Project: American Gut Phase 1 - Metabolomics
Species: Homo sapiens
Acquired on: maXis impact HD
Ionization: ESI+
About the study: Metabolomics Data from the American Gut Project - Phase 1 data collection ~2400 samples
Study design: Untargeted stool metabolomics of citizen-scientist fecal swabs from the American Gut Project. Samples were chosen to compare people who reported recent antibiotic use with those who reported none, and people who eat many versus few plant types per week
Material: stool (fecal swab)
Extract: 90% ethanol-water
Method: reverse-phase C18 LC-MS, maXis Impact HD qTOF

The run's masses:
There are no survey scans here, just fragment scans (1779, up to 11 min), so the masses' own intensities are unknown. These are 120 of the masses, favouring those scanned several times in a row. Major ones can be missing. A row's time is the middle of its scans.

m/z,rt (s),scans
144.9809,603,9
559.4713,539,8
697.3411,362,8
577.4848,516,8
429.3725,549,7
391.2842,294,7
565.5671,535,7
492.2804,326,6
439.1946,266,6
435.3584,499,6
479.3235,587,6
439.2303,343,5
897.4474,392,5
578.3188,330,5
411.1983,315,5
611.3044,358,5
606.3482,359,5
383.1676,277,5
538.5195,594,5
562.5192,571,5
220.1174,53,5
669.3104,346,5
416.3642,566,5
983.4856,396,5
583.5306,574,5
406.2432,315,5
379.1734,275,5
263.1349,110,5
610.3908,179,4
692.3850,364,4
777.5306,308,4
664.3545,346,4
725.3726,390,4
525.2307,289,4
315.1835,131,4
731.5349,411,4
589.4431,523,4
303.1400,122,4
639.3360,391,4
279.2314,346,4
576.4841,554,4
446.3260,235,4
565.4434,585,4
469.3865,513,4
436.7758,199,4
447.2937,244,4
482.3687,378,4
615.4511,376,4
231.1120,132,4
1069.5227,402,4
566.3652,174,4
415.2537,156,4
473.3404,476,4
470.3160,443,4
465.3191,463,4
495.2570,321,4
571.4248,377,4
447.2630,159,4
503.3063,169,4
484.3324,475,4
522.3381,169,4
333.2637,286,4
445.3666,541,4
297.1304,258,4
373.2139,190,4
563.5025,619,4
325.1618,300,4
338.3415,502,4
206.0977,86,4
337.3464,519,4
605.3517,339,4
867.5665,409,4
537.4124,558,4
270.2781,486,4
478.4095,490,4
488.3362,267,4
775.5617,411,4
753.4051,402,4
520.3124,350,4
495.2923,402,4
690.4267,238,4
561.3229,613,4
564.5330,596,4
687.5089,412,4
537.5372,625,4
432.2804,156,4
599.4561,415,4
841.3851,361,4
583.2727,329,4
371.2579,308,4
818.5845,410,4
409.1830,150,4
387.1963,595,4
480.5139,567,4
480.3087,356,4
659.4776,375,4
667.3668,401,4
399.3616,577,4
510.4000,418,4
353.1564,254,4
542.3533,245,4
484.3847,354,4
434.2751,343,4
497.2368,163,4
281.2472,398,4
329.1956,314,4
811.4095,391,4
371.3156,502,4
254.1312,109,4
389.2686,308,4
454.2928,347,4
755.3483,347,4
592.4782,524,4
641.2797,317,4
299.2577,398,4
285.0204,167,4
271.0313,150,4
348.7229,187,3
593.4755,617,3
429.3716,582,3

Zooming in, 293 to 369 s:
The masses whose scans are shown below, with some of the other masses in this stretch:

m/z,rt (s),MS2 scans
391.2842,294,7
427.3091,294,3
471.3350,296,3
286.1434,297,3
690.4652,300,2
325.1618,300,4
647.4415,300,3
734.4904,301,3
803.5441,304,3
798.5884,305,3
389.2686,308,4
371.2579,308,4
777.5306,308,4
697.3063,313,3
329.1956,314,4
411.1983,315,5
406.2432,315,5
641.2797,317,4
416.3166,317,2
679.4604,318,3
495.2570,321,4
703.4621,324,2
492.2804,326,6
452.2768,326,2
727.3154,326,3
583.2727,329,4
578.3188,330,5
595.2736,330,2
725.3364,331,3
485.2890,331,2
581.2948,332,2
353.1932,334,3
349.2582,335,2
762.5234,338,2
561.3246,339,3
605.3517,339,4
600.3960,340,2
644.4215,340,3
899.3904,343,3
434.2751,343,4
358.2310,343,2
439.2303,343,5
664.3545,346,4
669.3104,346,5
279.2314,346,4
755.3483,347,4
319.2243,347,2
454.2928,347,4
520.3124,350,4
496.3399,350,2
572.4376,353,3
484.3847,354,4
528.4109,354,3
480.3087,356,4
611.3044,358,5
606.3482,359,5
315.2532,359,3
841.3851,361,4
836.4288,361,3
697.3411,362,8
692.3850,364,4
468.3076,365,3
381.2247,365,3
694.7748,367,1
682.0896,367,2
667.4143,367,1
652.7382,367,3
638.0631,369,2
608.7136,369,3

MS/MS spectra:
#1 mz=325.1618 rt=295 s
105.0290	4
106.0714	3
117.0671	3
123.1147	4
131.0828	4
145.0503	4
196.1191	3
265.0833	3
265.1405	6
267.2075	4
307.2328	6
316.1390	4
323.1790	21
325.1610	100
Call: Ion formula probably C15H26NaO6+. This scan alone may not settle the call.

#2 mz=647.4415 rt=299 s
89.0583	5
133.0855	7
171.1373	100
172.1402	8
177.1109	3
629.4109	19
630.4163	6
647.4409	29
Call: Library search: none. Formula: undetermined. By mass alone: 133.0855 C6H13O3+, 89.0583 C4H9O2+.

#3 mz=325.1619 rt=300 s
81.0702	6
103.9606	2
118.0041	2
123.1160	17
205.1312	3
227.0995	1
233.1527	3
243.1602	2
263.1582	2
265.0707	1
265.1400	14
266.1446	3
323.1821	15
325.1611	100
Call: Ion formula probably C15H26NaO6+. This scan alone may not settle the call. (p = 0.82).
Fragment ions: 325.1611: precursor; 265.1400: C13H22NaO4+ loss of C2H4O2; 233.1527: C15H21O2+; 123.1160: C9H15+; 81.0702: C6H9+

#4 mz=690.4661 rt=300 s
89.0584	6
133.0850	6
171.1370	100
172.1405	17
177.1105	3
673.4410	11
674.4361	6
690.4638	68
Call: [M+NH4]+ of C32H64O14, probably CCCCCCCC(=O)OCCOCCOCCOCCOCCOCCOCCOCCOCCOCCOCCOCCO. (p = 0.77). Class: Fatty Acyls.
Candidates for C32H64O14 [M+NH4]+, with the chance of each: CCCCCCCC(=O)OCCOCCOCCOCCOCCOCCOCCOCCOCCOCCOCCOCCO, p=77%; not listed, p=23%
Fragment ions: 690.4638: precursor; 171.1370: C10H19O2+ (piece *CCOC(=O)CCCCCCC); 133.0850: C6H13O3+ (piece *CCOCCOCCO); 89.0584: C4H9O2+ (piece *CCOCCO)

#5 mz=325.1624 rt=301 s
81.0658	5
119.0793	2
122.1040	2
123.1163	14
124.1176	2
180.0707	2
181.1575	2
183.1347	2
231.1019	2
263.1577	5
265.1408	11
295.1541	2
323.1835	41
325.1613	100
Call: Ion formula probably C15H26NaO6+. This scan alone may not settle the call.

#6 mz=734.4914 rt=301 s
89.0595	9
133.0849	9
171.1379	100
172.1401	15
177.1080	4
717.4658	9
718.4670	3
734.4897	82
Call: [M+NH4]+ of C34H68O15, probably CCCCCCCC(=O)OCCOCCOCCOCCOCCOCCOCCOCCOCCOCCOCCOCCOCCO. (p = 0.74). Class: Fatty Acyls.
Candidates for C34H68O15 [M+NH4]+, with the chance of each: CCCCCCCC(=O)OCCOCCOCCOCCOCCOCCOCCOCCOCCOCCOCCOCCOCCO, p=74%; CCCCC(CC)C(=O)OCCOCCOCCOCCOCCOCCOCCOCCOCCOCCOCCOCCOCCO, p=4%; not listed, p=22%
Fragment ions: 734.4897: precursor; 171.1379: C10H19O2+ (piece *CCOC(=O)CCCCCCC); 133.0849: C6H13O3+ (piece *CCOCCOCCO); 89.0595: C4H9O2+ (piece *CCOCCO)

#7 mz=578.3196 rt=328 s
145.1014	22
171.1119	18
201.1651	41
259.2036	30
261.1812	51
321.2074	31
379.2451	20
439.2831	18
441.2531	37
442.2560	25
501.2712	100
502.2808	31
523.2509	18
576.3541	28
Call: Ion formula probably C27H48NO12+. This scan alone may not settle the call.

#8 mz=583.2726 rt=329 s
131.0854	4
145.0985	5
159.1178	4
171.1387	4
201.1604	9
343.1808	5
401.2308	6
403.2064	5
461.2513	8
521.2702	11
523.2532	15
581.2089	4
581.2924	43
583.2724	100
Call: Ion formula probably C27H44NaO12+. This scan alone may not settle the call. (p = 0.79).
Fragment ions: 583.2724: precursor; 523.2532: C27H39O10+; 521.2702: C26H42NaO9+ loss of CH2O3; 403.2064: C21H32NaO6+; 401.2308: C24H33O5+; 131.0854: C10H11+

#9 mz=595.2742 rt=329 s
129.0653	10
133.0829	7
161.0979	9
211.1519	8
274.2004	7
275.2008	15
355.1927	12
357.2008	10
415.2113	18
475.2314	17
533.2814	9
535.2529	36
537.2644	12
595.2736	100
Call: Ion formula probably C30H43O12+. (p = 0.79).
Candidates for C30H42O12 [M+H]+, with the chance of each: 20-Deacetyltaxachitriene A, CC(=O)OC1=C(C)C(OC(C)=O)CC(O)C(CO)=CC(OC(C)=O)C2CC(OC(C)=O)C(C)=C(C1OC(C)=O)C2(C)C, p=19%; CC(=O)OCC1=CC(OC(C)=O)C2CC(O)C(C)=C(C(OC(C)=O)C(OC(C)=O)=C(C)C(O)CC1OC(C)=O)C2(C)C, p=11%; not listed, p=70%
Fragment ions: 595.2736: precursor; 537.2644: C28H41O10+ loss of C2H2O2; 535.2529: C28H39O10+ loss of C2H4O2; 475.2314: C26H35O8+; 415.2113: C24H31O6+; 355.1927: C15H31O9+; 275.2008: C18H27O2+

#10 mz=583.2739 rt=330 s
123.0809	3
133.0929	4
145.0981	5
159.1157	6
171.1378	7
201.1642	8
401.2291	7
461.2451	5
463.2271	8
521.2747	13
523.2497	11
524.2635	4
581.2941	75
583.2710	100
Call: Ion formula probably C27H44NaO12+. This scan alone may not settle the call.

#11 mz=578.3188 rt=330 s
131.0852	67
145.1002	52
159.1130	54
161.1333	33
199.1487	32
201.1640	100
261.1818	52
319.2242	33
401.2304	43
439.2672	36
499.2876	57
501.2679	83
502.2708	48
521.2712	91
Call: Ion formula probably C27H48NO12+. This scan alone may not settle the call.

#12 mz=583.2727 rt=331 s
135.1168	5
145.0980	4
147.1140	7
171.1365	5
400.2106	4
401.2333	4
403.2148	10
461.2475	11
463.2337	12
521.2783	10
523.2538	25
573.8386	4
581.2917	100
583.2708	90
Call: Ion formula probably C27H44NaO12+. This scan alone may not settle the call.

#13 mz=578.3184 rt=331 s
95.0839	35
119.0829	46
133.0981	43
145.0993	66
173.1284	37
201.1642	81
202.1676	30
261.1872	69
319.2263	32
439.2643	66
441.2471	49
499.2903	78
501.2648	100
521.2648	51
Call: Ion formula probably C27H48NO12+. This scan alone may not settle the call.

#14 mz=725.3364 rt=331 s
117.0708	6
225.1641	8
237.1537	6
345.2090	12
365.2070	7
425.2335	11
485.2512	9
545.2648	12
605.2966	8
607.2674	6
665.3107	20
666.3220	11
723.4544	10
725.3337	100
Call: Ion formula probably C34H54NaO15+. This scan alone may not settle the call.

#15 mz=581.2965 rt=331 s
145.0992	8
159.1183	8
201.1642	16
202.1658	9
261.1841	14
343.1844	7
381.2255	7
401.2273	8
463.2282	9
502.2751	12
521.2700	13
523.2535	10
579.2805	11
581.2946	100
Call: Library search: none. Formula: undetermined.

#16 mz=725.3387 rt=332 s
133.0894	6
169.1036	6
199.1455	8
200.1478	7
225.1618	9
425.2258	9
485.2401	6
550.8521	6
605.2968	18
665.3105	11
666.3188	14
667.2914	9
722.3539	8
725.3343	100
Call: Ion formula probably C34H54NaO15+. This scan alone may not settle the call.

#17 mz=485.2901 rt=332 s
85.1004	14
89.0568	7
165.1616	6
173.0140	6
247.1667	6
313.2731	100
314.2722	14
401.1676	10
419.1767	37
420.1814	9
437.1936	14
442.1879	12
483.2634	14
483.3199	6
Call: A weak lead: LPG 16:0, C22H45O9P, [M+H]+. This scan alone may not settle the call. (p = 0.69).
Fragment ions: 313.2731: C19H37O3+; 247.1667: C16H23O2+; 85.1004: C6H13+

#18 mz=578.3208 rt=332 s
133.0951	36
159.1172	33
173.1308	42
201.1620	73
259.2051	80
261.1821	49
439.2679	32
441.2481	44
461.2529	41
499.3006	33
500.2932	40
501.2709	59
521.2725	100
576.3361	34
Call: Ion formula probably C27H48NO12+. This scan alone may not settle the call. (p = 0.59).
Fragment ions: 500.2932: C26H44O9+•; 461.2529: C26H37O7+; 439.2679: C24H39O7+; 261.1821: C17H25O2+; 259.2051: C18H27O+; 201.1620: C15H21+; 173.1308: C13H17+

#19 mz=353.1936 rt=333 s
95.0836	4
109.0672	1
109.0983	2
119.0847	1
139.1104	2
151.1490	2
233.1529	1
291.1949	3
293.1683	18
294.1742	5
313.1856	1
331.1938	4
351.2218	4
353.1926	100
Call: Ion formula probably C17H30NaO6+.

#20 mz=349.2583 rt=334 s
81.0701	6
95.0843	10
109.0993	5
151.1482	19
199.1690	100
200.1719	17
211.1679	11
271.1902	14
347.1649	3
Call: [M+H]+ of C18H36O6, probably 2-[2-[2-(2-hydroxyethoxy)ethoxy]ethoxy]ethyl decanoate, CCCCCCCCCC(=O)OCCOCCOCCOCCO. (p = 0.71). Class: Fatty Acyls.
Candidates for C18H36O6 [M+H]+, with the chance of each: 2-[2-[2-(2-hydroxyethoxy)ethoxy]ethoxy]ethyl decanoate, CCCCCCCCCC(=O)OCCOCCOCCOCCO, p=71%; not listed, p=29%
Fragment ions: 271.1902: C15H27O4+; 199.1690: C12H23O2+ (piece *CCOC(=O)CCCCCCCCC); 151.1482: C11H19+; 95.0843: C7H11+; 81.0701: C6H9+

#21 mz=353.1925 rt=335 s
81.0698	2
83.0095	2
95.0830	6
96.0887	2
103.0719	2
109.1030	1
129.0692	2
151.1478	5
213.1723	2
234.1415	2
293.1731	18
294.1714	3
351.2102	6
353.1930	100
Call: Ion formula probably C17H30NaO6+. This scan alone may not settle the call. (p = 0.88).
Fragment ions: 353.1930: precursor; 293.1731: C17H25O4+; 151.1478: C11H19+; 129.0692: C10H9+; 83.0095: C2H4NaO2+; 81.0698: C6H9+

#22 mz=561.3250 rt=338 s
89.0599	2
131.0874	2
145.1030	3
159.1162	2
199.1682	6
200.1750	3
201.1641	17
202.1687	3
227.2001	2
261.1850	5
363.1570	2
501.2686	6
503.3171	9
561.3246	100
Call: Composition C26H50NaO11+; not identified further. This scan alone may not settle the call.

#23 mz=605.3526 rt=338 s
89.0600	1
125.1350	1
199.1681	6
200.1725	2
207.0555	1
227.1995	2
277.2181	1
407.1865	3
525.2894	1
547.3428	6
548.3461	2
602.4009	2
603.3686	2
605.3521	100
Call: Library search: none. Formula: undetermined. By mass alone: 89.0600 C4H9O2+.

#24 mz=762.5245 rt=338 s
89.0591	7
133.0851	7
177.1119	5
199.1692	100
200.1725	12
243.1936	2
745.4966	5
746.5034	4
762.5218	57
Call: [M+NH4]+ of C36H72O15, probably CCCCCCCCCC(=O)OCCOCCOCCOCCOCCOCCOCCOCCOCCOCCOCCOCCOCCO. (p = 0.73).
Candidates for C36H72O15 [M+NH4]+, with the chance of each: CCCCCCCCCC(=O)OCCOCCOCCOCCOCCOCCOCCOCCOCCOCCOCCOCCOCCO, p=73%; not listed, p=27%
Fragment ions: 762.5218: precursor; 199.1692: C12H23O2+ (piece *CCOC(=O)CCCCCCCCC); 133.0851: C6H13O3+ (piece *CCOCCOCCO); 89.0591: C4H9O2+ (piece *CCOCCO)

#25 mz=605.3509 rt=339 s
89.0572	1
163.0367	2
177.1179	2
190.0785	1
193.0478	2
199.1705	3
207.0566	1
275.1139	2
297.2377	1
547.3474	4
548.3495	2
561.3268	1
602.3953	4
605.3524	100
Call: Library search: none. Formula: undetermined.

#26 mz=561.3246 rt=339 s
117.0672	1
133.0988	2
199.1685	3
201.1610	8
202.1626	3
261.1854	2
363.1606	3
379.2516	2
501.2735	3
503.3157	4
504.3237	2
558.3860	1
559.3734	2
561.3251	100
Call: Tentatively CCCCCCCCCC(=O)OCCOCCOCCOCCOCCOCCOCCOCC(=O)O (C26H50O11, [M+Na]+). This scan alone may not settle the call. (p = 0.68).
Candidates for C26H50O11 [M+Na]+, with the chance of each: CCCCCCCCCC(=O)OCCOCCOCCOCCOCCOCCOCCOCC(=O)O, p=68%; not listed, p=32%
Fragment ions: 561.3251: precursor; 363.1606: C14H28NaO9+; 199.1685: C12H23O2+

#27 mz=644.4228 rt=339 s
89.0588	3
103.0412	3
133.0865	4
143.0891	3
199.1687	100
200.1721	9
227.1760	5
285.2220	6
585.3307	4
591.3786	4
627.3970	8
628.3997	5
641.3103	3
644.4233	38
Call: Ion formula probably C30H62NO13+. This scan alone may not settle the call. (p = 0.80).
Fragment ions: 644.4233: precursor; 199.1687: C12H23O2+

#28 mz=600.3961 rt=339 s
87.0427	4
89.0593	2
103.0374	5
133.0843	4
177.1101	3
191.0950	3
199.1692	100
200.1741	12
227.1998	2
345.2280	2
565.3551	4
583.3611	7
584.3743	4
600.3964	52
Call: [M+NH4]+ of C28H54O12, probably CCCCCCCCCC(=O)OCCOCCOCCOCCOCCOCCOCCOCCOCC(=O)O. (p = 0.77). Class: Carboxylic acids and derivatives.
Candidates for C28H54O12 [M+NH4]+, with the chance of each: CCCCCCCCCC(=O)OCCOCCOCCOCCOCCOCCOCCOCCOCC(=O)O, p=77%; not listed, p=23%
Fragment ions: 600.3964: precursor; 199.1692: C12H23O2+ (piece *CCOC(=O)CCCCCCCCC); 133.0843: C6H13O3+

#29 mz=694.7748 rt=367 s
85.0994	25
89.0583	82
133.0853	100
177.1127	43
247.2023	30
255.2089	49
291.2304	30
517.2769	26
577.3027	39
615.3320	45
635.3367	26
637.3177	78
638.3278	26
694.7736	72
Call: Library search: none. Formula: undetermined. By mass alone: 89.0583 C4H9O2+.

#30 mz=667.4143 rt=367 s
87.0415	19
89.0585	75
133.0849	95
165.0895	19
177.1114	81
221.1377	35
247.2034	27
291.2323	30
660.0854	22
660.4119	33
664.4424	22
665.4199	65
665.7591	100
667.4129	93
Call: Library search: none. Formula: undetermined. By mass alone: 89.0585 C4H9O2+.

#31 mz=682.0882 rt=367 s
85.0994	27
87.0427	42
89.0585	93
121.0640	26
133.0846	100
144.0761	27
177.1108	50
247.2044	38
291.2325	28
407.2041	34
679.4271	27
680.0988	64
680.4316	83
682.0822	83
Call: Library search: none. Formula: undetermined. By mass alone: 89.0585 C4H9O2+, 87.0427 C4H7O2+.

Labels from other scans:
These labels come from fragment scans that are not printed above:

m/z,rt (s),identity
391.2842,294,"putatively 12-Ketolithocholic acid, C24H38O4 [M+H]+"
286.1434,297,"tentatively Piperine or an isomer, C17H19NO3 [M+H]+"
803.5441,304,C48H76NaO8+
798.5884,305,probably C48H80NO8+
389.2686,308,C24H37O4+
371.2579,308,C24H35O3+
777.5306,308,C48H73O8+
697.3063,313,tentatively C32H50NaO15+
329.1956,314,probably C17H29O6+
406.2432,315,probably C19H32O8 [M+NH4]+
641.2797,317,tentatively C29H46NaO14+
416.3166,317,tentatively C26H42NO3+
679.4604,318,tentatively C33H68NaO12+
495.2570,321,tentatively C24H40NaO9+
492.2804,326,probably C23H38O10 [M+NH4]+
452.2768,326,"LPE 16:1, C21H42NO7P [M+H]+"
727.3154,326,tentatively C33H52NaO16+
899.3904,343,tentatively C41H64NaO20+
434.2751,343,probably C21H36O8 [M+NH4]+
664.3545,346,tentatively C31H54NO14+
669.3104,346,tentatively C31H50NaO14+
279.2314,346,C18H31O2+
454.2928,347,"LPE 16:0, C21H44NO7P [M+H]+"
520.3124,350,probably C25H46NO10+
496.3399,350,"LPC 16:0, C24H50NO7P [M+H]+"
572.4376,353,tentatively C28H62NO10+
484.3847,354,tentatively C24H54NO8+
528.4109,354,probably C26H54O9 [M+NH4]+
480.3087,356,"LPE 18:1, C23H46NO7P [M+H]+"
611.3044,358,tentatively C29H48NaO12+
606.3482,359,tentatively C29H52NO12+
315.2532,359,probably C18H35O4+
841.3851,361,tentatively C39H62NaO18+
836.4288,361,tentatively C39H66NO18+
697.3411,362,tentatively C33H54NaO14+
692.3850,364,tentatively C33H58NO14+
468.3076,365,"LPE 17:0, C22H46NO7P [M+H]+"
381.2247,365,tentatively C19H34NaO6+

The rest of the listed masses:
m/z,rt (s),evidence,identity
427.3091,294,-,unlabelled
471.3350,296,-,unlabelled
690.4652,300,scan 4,"likely CCCCCCCC(=O)OCCOCCOCCOCCOCCOCCOCCOCCOCCOCCOCCOCCO, C32H64O14 [M+NH4]+, usually a lab contaminant"
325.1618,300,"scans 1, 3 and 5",tentatively C15H26NaO6+
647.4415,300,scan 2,unlabelled
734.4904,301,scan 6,"likely CCCCCCCC(=O)OCCOCCOCCOCCOCCOCCOCCOCCOCCOCCOCCOCCOCCO, C34H68O15 [M+NH4]+, usually a lab contaminant"
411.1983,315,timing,probably [M+Na]+ of the molecule that gives 406.2432 (C19H32O8)
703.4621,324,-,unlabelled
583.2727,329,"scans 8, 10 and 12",tentatively C27H44NaO12+
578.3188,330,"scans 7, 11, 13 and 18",tentatively C27H48NO12+
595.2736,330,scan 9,tentatively C30H43O12+
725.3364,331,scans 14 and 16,tentatively C34H54NaO15+
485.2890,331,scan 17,"tentatively LPG 16:0, C22H45O9P [M+H]+"
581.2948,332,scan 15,unlabelled
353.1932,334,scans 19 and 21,tentatively C17H30NaO6+
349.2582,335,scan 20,"likely 2-[2-[2-(2-hydroxyethoxy)ethoxy]ethoxy]ethyl decanoate, C18H36O6 [M+H]+, usually a lab contaminant"
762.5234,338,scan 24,"likely CCCCCCCCCC(=O)OCCOCCOCCOCCOCCOCCOCCOCCOCCOCCOCCOCCOCCO, C36H72O15 [M+NH4]+, usually a lab contaminant"
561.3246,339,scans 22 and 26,"tentatively CCCCCCCCCC(=O)OCCOCCOCCOCCOCCOCCOCCOCC(=O)O, C26H50O11 [M+Na]+, usually a lab contaminant"
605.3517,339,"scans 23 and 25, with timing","probably [M+Na]+ of the molecule that gives 600.3960 (C28H54O12), usually a lab contaminant"
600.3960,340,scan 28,"likely CCCCCCCCCC(=O)OCCOCCOCCOCCOCCOCCOCCOCCOCC(=O)O, C28H54O12 [M+NH4]+, usually a lab contaminant"
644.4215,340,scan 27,tentatively C30H62NO13+
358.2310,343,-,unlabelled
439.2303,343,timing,probably [M+Na]+ of the molecule that gives 434.2751 (C21H36O8)
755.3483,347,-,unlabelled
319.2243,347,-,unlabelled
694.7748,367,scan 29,unlabelled
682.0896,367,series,"likely a PEG-type polymer or detergent, one of a series 44.026 Da apart in neutral mass"
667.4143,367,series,"likely a PEG-type polymer or detergent, one of a series 44.026 Da apart in neutral mass"
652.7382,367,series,"likely a PEG-type polymer or detergent, one of a series 44.026 Da apart in neutral mass"
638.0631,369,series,"likely a PEG-type polymer or detergent, one of a series 44.026 Da apart in neutral mass"
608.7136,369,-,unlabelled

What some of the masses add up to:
- At 315 s, 2 masses probably come from one molecule, C19H32O8: 406.2432 [M+NH4]+ and 411.1983 [M+Na]+.
- At 340 s, 2 masses probably come from one molecule, likely CCCCCCCCCC(=O)OCCOCCOCCOCCOCCOCCOCCOCCOCC(=O)O (C28H54O12), usually a lab contaminant: 600.3960 [M+NH4]+ and 605.3517 [M+Na]+.
- At 343 s, 2 masses probably come from one molecule, C21H36O8: 434.2751 [M+NH4]+ and 439.2303 [M+Na]+.